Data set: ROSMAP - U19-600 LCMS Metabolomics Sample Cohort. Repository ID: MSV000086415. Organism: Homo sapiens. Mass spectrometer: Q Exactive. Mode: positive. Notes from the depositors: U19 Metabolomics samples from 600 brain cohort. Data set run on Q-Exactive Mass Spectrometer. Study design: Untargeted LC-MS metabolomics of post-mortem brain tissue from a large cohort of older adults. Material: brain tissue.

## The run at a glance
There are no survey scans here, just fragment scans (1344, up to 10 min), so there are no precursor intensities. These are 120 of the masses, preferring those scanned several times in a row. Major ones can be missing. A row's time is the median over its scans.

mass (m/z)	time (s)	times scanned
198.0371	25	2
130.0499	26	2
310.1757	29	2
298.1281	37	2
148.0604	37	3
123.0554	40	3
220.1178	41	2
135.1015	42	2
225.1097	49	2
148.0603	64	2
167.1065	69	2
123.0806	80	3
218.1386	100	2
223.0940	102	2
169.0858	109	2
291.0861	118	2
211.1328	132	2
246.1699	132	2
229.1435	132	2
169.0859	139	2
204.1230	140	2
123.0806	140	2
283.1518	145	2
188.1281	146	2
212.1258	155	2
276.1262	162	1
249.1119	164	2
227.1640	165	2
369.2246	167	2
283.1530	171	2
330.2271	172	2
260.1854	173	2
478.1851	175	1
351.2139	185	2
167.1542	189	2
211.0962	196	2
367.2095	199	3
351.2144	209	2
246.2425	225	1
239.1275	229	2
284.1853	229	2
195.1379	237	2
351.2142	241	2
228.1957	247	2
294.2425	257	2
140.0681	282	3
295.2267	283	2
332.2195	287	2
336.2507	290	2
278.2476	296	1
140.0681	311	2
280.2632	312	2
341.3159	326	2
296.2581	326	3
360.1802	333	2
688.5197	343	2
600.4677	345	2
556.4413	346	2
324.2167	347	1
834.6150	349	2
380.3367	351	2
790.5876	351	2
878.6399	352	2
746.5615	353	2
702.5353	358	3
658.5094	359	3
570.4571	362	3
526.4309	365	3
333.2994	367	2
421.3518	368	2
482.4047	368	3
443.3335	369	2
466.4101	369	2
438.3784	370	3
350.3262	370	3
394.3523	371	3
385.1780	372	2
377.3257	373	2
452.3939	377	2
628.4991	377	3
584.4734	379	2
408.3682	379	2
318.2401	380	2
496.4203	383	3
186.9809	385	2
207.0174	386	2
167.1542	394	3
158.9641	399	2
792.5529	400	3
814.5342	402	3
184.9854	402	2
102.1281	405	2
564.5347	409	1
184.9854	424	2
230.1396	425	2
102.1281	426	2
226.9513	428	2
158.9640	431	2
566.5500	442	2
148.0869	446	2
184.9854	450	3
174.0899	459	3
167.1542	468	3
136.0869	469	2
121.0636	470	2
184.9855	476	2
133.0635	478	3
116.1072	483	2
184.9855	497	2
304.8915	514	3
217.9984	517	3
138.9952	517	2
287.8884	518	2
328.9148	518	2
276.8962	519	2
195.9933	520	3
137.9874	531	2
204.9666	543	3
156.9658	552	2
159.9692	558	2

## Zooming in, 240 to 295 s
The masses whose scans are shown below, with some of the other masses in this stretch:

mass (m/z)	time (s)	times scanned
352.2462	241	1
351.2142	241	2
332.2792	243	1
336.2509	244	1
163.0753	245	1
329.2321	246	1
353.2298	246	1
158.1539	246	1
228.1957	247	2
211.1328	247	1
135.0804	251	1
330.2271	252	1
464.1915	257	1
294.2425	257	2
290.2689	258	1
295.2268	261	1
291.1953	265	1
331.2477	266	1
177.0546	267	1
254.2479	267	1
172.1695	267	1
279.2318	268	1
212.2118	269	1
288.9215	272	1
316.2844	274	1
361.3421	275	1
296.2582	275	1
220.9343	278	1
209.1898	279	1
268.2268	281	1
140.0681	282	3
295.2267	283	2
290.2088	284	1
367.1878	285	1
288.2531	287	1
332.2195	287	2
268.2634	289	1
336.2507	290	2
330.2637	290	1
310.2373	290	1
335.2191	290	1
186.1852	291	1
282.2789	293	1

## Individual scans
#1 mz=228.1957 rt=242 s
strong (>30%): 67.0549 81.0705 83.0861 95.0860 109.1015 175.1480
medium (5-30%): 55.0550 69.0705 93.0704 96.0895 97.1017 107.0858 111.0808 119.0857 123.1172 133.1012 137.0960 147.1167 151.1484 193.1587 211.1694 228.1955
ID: Composition C13H26NO2+; not identified further. Estimated probability 1.00.
Annotated peaks: 55.0550: C4H7+ (loss of C9H19NO2) | 67.0549: C5H7+ (loss of C8H19NO2) | 69.0705: C5H9+ (loss of C8H17NO2) | 81.0705: C6H9+ (loss of C7H17NO2) | 83.0861: C6H11+ (loss of C7H15NO2) | 93.0704: C7H9+ | 95.0860: C7H11+ (loss of C6H15NO2) | 97.1017: C7H13+ (loss of C6H13NO2) | 107.0858: C8H11+ | 109.1015: C8H13+ (loss of C5H13NO2) | 111.0808: C7H11O+ (loss of C6H15NO) | 119.0857: C9H11+ | 123.1172: C9H15+ (loss of C4H11NO2) | 133.1012: C10H13+ | 147.1167: C11H15+ | 151.1484: C11H19+ (loss of C2H7NO2) | 175.1480: C13H19+ (loss of 2 H2O + NH3) | 193.1587: C13H21O+ (loss of H2O + NH3) | 211.1694: C13H23O2+ (loss of NH3) | 228.1955: precursor

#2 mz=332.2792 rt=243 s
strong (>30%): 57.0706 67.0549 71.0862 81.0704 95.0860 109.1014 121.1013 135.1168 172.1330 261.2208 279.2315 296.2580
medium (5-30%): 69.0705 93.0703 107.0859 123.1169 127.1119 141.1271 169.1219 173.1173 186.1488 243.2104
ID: Composition C18H38NO4+; not identified further. Estimated probability 1.00.
Annotated peaks: 57.0706: C4H9+ | 67.0549: C5H7+ | 69.0705: C5H9+ | 71.0862: C5H11+ | 81.0704: C6H9+ | 93.0703: C7H9+ | 95.0860: C7H11+ | 107.0859: C8H11+ | 109.1014: C8H13+ | 121.1013: C9H13+ | 123.1169: C9H15+ | 127.1119: C8H15O+ | 135.1168: C10H15+ | 141.1271: C9H17O+ (loss of C9H21NO3) | 169.1219: C10H17O2+ | 172.1330: C9H18NO2+ (loss of C9H20O2) | 173.1173: C9H17O3+ (loss of C9H21NO) | 186.1488: C10H20NO2+ (loss of C8H18O2) | 243.2104: C18H27+ | 279.2315: C18H31O2+ (loss of 2 H2O + NH3)

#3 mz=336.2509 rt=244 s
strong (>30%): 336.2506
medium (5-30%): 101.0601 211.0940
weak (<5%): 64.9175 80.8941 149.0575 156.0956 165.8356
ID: Composition C18H35NNaO3+; not identified further. Another ion of the same compound would help confirm this. Estimated probability 0.98.
Annotated peaks: 101.0601: C5H9O2+ | 149.0575: C7H10NaO2+ (loss of C11H25NO) | 336.2506: precursor

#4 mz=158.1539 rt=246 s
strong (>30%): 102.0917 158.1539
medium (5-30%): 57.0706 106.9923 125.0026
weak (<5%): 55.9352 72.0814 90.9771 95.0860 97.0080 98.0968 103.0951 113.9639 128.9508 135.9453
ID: Composition C9H20NO+; not identified further. Estimated probability 1.00.
Annotated peaks: 57.0706: C4H9+ (loss of C5H11NO) | 72.0814: C4H10N+ (loss of C5H10O) | 95.0860: C7H11+ | 98.0968: C6H12N+ (loss of C3H8O) | 102.0917: C5H12NO+ (loss of C4H8) | 158.1539: precursor

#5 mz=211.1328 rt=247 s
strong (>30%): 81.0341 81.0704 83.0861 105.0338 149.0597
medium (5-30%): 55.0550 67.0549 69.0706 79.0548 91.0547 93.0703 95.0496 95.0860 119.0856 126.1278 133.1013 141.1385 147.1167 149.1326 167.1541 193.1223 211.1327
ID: Composition C12H19O3+; not identified further. Estimated probability 1.00.
Annotated peaks: 55.0550: C4H7+ (loss of C8H12O3) | 67.0549: C5H7+ (loss of C7H12O3) | 69.0706: C5H9+ (loss of C7H10O3) | 79.0548: C6H7+ (loss of C6H12O3) | 81.0341: C5H5O+ (loss of C7H14O2) | 81.0704: C6H9+ (loss of C6H10O3) | 83.0861: C6H11+ (loss of C6H8O3) | 91.0547: C7H7+ (loss of C5H12O3) | 93.0703: C7H9+ (loss of C5H10O3) | 95.0496: C6H7O+ (loss of C6H12O2) | 95.0860: C7H11+ (loss of C5H8O3) | 105.0338: C7H5O+ | 119.0856: C9H11+ (loss of C3H8O3) | 133.1013: C10H13+ (loss of C2H6O3) | 147.1167: C11H15+ (loss of CH2O2 + H2O) | 149.0597: C9H9O2+ | 149.1326: C11H17+ (loss of CH2O3) | 193.1223: C12H17O2+ (loss of H2O) | 211.1327: precursor

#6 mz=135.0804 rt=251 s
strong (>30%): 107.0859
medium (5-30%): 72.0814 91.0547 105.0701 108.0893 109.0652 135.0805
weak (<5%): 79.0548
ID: Composition C9H11O+; not identified further. Estimated probability 1.00.
Annotated peaks: 79.0548: C6H7+ (loss of C3H4O) | 91.0547: C7H7+ (loss of C2H4O) | 105.0701: C8H9+ (loss of CH2O) | 107.0859: C8H11+ (loss of CO) | 109.0652: C7H9O+ (loss of C2H2) | 135.0805: precursor

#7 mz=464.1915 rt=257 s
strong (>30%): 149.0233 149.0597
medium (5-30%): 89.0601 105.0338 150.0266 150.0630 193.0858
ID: C23H30NO9+; most likely C23H26O9 as [M+NH4]+. No structure assigned. Estimated probability 0.99. Likely class: Benzene and substituted derivatives.
Possible structures for C23H26O9 [M+NH4]+ (probability): 23% O=C(OCCOCCOC(=O)c1ccccc1C(=O)OCCOCCO)c1ccccc1 (in silico) | 77% other
Annotated peaks: 89.0601: C4H9O2+ | 105.0338: C7H5O+ | 149.0233: C8H5O3+ | 149.0597: C9H9O2+ | 193.0858: C11H13O3+

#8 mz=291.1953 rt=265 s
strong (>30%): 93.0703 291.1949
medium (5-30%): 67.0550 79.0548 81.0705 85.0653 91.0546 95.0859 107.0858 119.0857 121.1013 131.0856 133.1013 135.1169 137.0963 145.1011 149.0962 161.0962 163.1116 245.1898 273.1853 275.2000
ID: Composition C18H27O3+; not identified further. Estimated probability 1.00.
Annotated peaks: 67.0550: C5H7+ | 79.0548: C6H7+ | 81.0705: C6H9+ | 85.0653: C5H9O+ | 91.0546: C7H7+ | 93.0703: C7H9+ (loss of C11H18O3) | 95.0859: C7H11+ (loss of C11H16O3) | 107.0858: C8H11+ (loss of C10H16O3) | 119.0857: C9H11+ (loss of C9H16O3) | 121.1013: C9H13+ (loss of C9H14O3) | 131.0856: C10H11+ (loss of C8H16O3) | 133.1013: C10H13+ (loss of C8H14O3) | 135.1169: C10H15+ (loss of C8H12O3) | 137.0963: C9H13O+ (loss of C9H14O2) | 145.1011: C11H13+ (loss of C7H14O3) | 149.0962: C10H13O+ (loss of C8H14O2) | 161.0962: C11H13O+ (loss of C7H14O2) | 163.1116: C11H15O+ (loss of C7H12O2) | 245.1898: C17H25O+ (loss of CH2O2) | 273.1853: C18H25O2+ (loss of H2O) | 291.1949: precursor

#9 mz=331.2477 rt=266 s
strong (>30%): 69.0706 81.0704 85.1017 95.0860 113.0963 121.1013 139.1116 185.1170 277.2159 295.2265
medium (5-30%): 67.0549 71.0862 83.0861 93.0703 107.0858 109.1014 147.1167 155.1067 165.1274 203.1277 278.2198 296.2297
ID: C18H35O5+; most likely C18H34O5 as [M+H]+. No structure assigned. Estimated probability 0.97.
Annotated peaks: 67.0549: C5H7+ | 69.0706: C5H9+ | 71.0862: C5H11+ | 81.0704: C6H9+ | 83.0861: C6H11+ | 85.1017: C6H13+ | 93.0703: C7H9+ | 95.0860: C7H11+ | 107.0858: C8H11+ | 109.1014: C8H13+ | 113.0963: C7H13O+ | 121.1013: C9H13+ | 139.1116: C9H15O+ (loss of C9H20O4) | 147.1167: C11H15+ | 155.1067: C9H15O2+ (loss of C9H20O3) | 165.1274: C11H17O+ | 185.1170: C10H17O3+ (loss of C8H18O2) | 203.1277: C10H19O4+ (loss of C8H16O) | 277.2159: C18H29O2+ (loss of 3 H2O) | 295.2265: C18H31O3+ (loss of 2 H2O)

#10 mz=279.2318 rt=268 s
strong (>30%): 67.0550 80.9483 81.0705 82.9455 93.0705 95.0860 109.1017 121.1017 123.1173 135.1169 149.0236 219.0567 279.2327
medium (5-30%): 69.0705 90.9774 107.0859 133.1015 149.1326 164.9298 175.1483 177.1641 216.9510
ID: Composition C18H31O2+; not identified further. Estimated probability 1.00.
Annotated peaks: 67.0550: C5H7+ | 69.0705: C5H9+ | 81.0705: C6H9+ (loss of C12H22O2) | 93.0705: C7H9+ (loss of C11H22O2) | 95.0860: C7H11+ (loss of C11H20O2) | 107.0859: C8H11+ (loss of C10H20O2) | 109.1017: C8H13+ (loss of C10H18O2) | 121.1017: C9H13+ (loss of C9H18O2) | 123.1173: C9H15+ (loss of C9H16O2) | 133.1015: C10H13+ (loss of C8H18O2) | 135.1169: C10H15+ (loss of C8H16O2) | 149.1326: C11H17+ (loss of C7H14O2) | 175.1483: C13H19+ (loss of C5H12O2) | 177.1641: C13H21+ (loss of C5H10O2) | 279.2327: precursor

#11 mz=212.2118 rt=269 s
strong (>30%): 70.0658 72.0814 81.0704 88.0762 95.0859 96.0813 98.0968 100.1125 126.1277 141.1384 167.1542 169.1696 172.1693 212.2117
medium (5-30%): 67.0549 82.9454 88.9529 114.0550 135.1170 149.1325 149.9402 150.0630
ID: Composition C12H26N3+; not identified further. Another ion of the same compound would help confirm this. Estimated probability 0.93.
Annotated peaks: 67.0549: C5H7+ (loss of C7H19N3) | 70.0658: C4H8N+ (loss of C8H18N2) | 72.0814: C4H10N+ (loss of C8H16N2) | 81.0704: C6H9+ (loss of C6H17N3) | 95.0859: C7H11+ (loss of C5H15N3) | 96.0813: C6H10N+ (loss of C6H16N2) | 98.0968: C6H12N+ (loss of C6H14N2) | 100.1125: C6H14N+ (loss of C6H12N2) | 126.1277: C8H16N+ (loss of C4H10N2) | 141.1384: C8H17N2+ (loss of C4H9N) | 167.1542: C10H19N2+ (loss of C2H7N) | 169.1696: C10H21N2+ (loss of C2H5N) | 212.2117: precursor

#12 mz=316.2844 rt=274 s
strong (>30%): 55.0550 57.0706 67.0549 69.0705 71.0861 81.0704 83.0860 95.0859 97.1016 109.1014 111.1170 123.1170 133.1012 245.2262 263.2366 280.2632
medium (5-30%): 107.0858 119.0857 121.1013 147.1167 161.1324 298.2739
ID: Composition C18H38NO3+; not identified further. Estimated probability 1.00.
Annotated peaks: 55.0550: C4H7+ | 57.0706: C4H9+ | 67.0549: C5H7+ | 69.0705: C5H9+ | 71.0861: C5H11+ | 81.0704: C6H9+ | 83.0860: C6H11+ | 95.0859: C7H11+ | 97.1016: C7H13+ | 107.0858: C8H11+ | 109.1014: C8H13+ | 111.1170: C8H15+ | 119.0857: C9H11+ | 121.1013: C9H13+ | 123.1170: C9H15+ | 133.1012: C10H13+ | 147.1167: C11H15+ | 161.1324: C12H17+ | 245.2262: C18H29+ | 263.2366: C18H31O+ (loss of 2 H2O + NH3) | 280.2632: C18H34NO+ (loss of 2 H2O) | 298.2739: C18H36NO2+ (loss of H2O)

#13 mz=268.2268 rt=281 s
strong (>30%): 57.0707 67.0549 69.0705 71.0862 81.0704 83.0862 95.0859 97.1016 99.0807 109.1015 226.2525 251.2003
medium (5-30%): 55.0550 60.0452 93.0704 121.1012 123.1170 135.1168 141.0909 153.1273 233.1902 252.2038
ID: Composition C16H30NO2+; not identified further. Estimated probability 0.96.
Annotated peaks: 55.0550: C4H7+ | 57.0707: C4H9+ | 60.0452: C2H6NO+ | 67.0549: C5H7+ | 69.0705: C5H9+ (loss of C11H21NO2) | 71.0862: C5H11+ (loss of C11H19NO2) | 81.0704: C6H9+ (loss of C10H21NO2) | 83.0862: C6H11+ (loss of C10H19NO2) | 93.0704: C7H9+ (loss of C9H21NO2) | 95.0859: C7H11+ (loss of C9H19NO2) | 97.1016: C7H13+ (loss of C9H17NO2) | 99.0807: C6H11O+ (loss of C10H19NO) | 109.1015: C8H13+ (loss of C8H17NO2) | 121.1012: C9H13+ (loss of C7H17NO2) | 123.1170: C9H15+ (loss of C7H15NO2) | 135.1168: C10H15+ (loss of C6H15NO2) | 141.0909: C8H13O2+ (loss of C8H17N) | 153.1273: C10H17O+ (loss of C6H13NO) | 233.1902: C16H25O+ (loss of H2O + NH3) | 251.2003: C16H27O2+ (loss of NH3)

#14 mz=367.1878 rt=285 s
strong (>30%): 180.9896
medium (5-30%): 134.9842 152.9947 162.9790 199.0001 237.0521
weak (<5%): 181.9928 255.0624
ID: C16H32O7P+; most likely C16H31O7P as [M+H]+. No structure assigned. Estimated probability 0.94. Likely class: Organic phosphonic acids and derivatives.
Possible structures for C16H31O7P [M+H]+ (probability): 7% CCCCOC(=O)CC(C(=O)O)P(=O)(OCCCC)OCCCC (in silico) | 5% CCCCOC(=O)CC(C(=O)OCCCC)P(=O)(OCC)OCC (in silico) | 88% other
Annotated peaks: 134.9842: C3H4O4P+ | 152.9947: C3H6O5P+ | 162.9790: C4H4O5P+ | 180.9896: C4H6O6P+ (loss of C12H26O) | 199.0001: C4H8O7P+ (loss of C12H24) | 237.0521: C8H14O6P+ (loss of C8H18O)

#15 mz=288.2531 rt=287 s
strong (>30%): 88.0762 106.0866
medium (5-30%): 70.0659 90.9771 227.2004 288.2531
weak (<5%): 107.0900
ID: [M+H]+ of Lauryl diethanolamide (C16H33NO3); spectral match. CCCCCCCCCCCC(=O)N(CCO)CCO The spectrum does not place double bonds or branches.
Annotated peaks: 70.0659: C4H8N+ | 88.0762: C4H10NO+ | 106.0866: C4H12NO2+ (loss of C12H22O) | 227.2004: C14H27O2+ (loss of C2H7NO) | 288.2531: precursor

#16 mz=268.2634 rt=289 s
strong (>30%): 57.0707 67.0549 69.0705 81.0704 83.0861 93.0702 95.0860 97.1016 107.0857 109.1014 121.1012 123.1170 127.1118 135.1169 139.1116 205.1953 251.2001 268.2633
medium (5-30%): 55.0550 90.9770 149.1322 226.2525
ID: Composition C17H34NO+; not identified further. Estimated probability 0.98.
Annotated peaks: 55.0550: C4H7+ | 57.0707: C4H9+ | 67.0549: C5H7+ | 69.0705: C5H9+ (loss of C12H25NO) | 81.0704: C6H9+ (loss of C11H25NO) | 83.0861: C6H11+ (loss of C11H23NO) | 93.0702: C7H9+ | 95.0860: C7H11+ (loss of C10H23NO) | 97.1016: C7H13+ (loss of C10H21NO) | 107.0857: C8H11+ | 109.1014: C8H13+ (loss of C9H21NO) | 121.1012: C9H13+ | 123.1170: C9H15+ (loss of C8H19NO) | 127.1118: C8H15O+ (loss of C9H19N) | 135.1169: C10H15+ | 139.1116: C9H15O+ (loss of C8H19N) | 205.1953: C15H25+ | 226.2525: C15H32N+ (loss of C2H2O) | 268.2633: precursor

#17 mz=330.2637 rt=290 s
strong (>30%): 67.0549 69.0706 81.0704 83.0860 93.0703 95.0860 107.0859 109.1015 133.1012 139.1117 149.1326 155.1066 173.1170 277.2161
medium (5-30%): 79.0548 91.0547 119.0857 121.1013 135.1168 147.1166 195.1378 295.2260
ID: C18H36NO4+; most likely C18H32O4 as [M+NH4]+. No structure assigned. Estimated probability 0.99.
Annotated peaks: 67.0549: C5H7+ | 69.0706: C5H9+ | 79.0548: C6H7+ | 81.0704: C6H9+ | 83.0860: C6H11+ | 91.0547: C7H7+ | 93.0703: C7H9+ | 95.0860: C7H11+ | 107.0859: C8H11+ | 109.1015: C8H13+ | 119.0857: C9H11+ | 121.1013: C9H13+ | 133.1012: C10H13+ | 135.1168: C10H15+ | 139.1117: C9H15O+ (loss of C9H21NO3) | 147.1166: C11H15+ | 149.1326: C11H17+ | 155.1066: C9H15O2+ (loss of C9H21NO2) | 173.1170: C9H17O3+ (loss of C9H19NO) | 277.2161: C18H29O2+ (loss of 2 H2O + NH3)

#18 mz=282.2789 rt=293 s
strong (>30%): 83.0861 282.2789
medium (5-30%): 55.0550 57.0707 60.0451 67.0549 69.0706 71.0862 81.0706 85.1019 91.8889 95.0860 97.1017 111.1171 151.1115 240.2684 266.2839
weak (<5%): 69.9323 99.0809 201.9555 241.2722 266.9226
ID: Composition C18H36NO+; not identified further. Estimated probability 1.00.
Possible structures (probability): 25% N-[(E)-hexadec-2-enyl]acetamide, CCCCCCCCCCCCCC=CCNC(C)=O as [M+H]+ | 8% N-[(2S,3R)-3-hydroxyhexadecan-2-yl]acetamide, CCCCCCCCCCCCCC(O)C(C)NC(C)=O as [M+H-H2O]+ | 67% other
Annotated peaks: 55.0550: C4H7+ | 57.0707: C4H9+ | 60.0451: C2H6NO+ | 67.0549: C5H7+ | 69.0706: C5H9+ | 71.0862: C5H11+ | 81.0706: C6H9+ | 83.0861: C6H11+ (loss of C12H25NO) | 85.1019: C6H13+ (loss of C12H23NO) | 95.0860: C7H11+ (loss of C11H25NO) | 97.1017: C7H13+ (loss of C11H23NO) | 99.0809: C6H11O+ (loss of C12H25N) | 111.1171: C8H15+ (loss of C10H21NO) | 151.1115: C10H15O+ | 240.2684: C16H34N+ (loss of C2H2O) | 282.2789: precursor

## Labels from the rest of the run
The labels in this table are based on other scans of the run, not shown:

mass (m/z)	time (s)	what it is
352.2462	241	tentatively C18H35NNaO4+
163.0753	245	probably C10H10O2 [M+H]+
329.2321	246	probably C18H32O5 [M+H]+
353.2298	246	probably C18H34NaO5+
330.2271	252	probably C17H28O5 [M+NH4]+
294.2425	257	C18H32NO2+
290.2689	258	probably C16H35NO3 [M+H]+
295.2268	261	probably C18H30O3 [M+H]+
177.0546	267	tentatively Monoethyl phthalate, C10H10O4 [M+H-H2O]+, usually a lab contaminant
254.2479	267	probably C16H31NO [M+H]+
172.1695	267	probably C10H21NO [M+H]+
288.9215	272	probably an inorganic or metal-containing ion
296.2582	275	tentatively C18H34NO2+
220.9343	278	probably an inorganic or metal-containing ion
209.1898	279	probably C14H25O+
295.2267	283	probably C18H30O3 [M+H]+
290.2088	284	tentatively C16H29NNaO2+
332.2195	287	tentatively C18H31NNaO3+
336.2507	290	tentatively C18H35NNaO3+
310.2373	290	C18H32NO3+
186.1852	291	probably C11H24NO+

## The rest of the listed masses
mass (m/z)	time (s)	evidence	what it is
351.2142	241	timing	probably [M+Na]+ of the molecule that gives 329.2321 (C18H32O5)
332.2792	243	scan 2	C18H38NO4+
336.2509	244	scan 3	probably C18H35NNaO3+
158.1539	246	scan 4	C9H20NO+
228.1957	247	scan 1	C13H26NO2+
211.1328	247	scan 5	C12H19O3+
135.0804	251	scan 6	C9H11O+
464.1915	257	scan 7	probably C23H26O9 [M+NH4]+
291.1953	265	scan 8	C18H27O3+
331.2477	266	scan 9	probably C18H34O5 [M+H]+
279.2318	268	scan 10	C18H31O2+
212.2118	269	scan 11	probably C12H26N3+
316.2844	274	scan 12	C18H38NO3+
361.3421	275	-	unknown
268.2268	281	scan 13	C16H30NO2+
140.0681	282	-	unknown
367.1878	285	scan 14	probably C16H31O7P [M+H]+
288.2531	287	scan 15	putatively Lauryl diethanolamide or an isomer, C16H33NO3 [M+H]+, usually a lab contaminant
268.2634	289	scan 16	C17H34NO+
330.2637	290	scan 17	probably C18H32O4 [M+NH4]+
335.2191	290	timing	probably [M+Na]+ of the molecule that gives 330.2637 (C18H32O4)
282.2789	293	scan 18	C18H36NO+

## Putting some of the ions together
- At 246 s, 2 masses probably come from one molecule, C18H32O5: 329.2321 [M+H]+ and 351.2142 [M+Na]+.
- At 290 s, 2 masses probably come from one molecule, C18H32O4: 330.2637 [M+NH4]+ and 335.2191 [M+Na]+.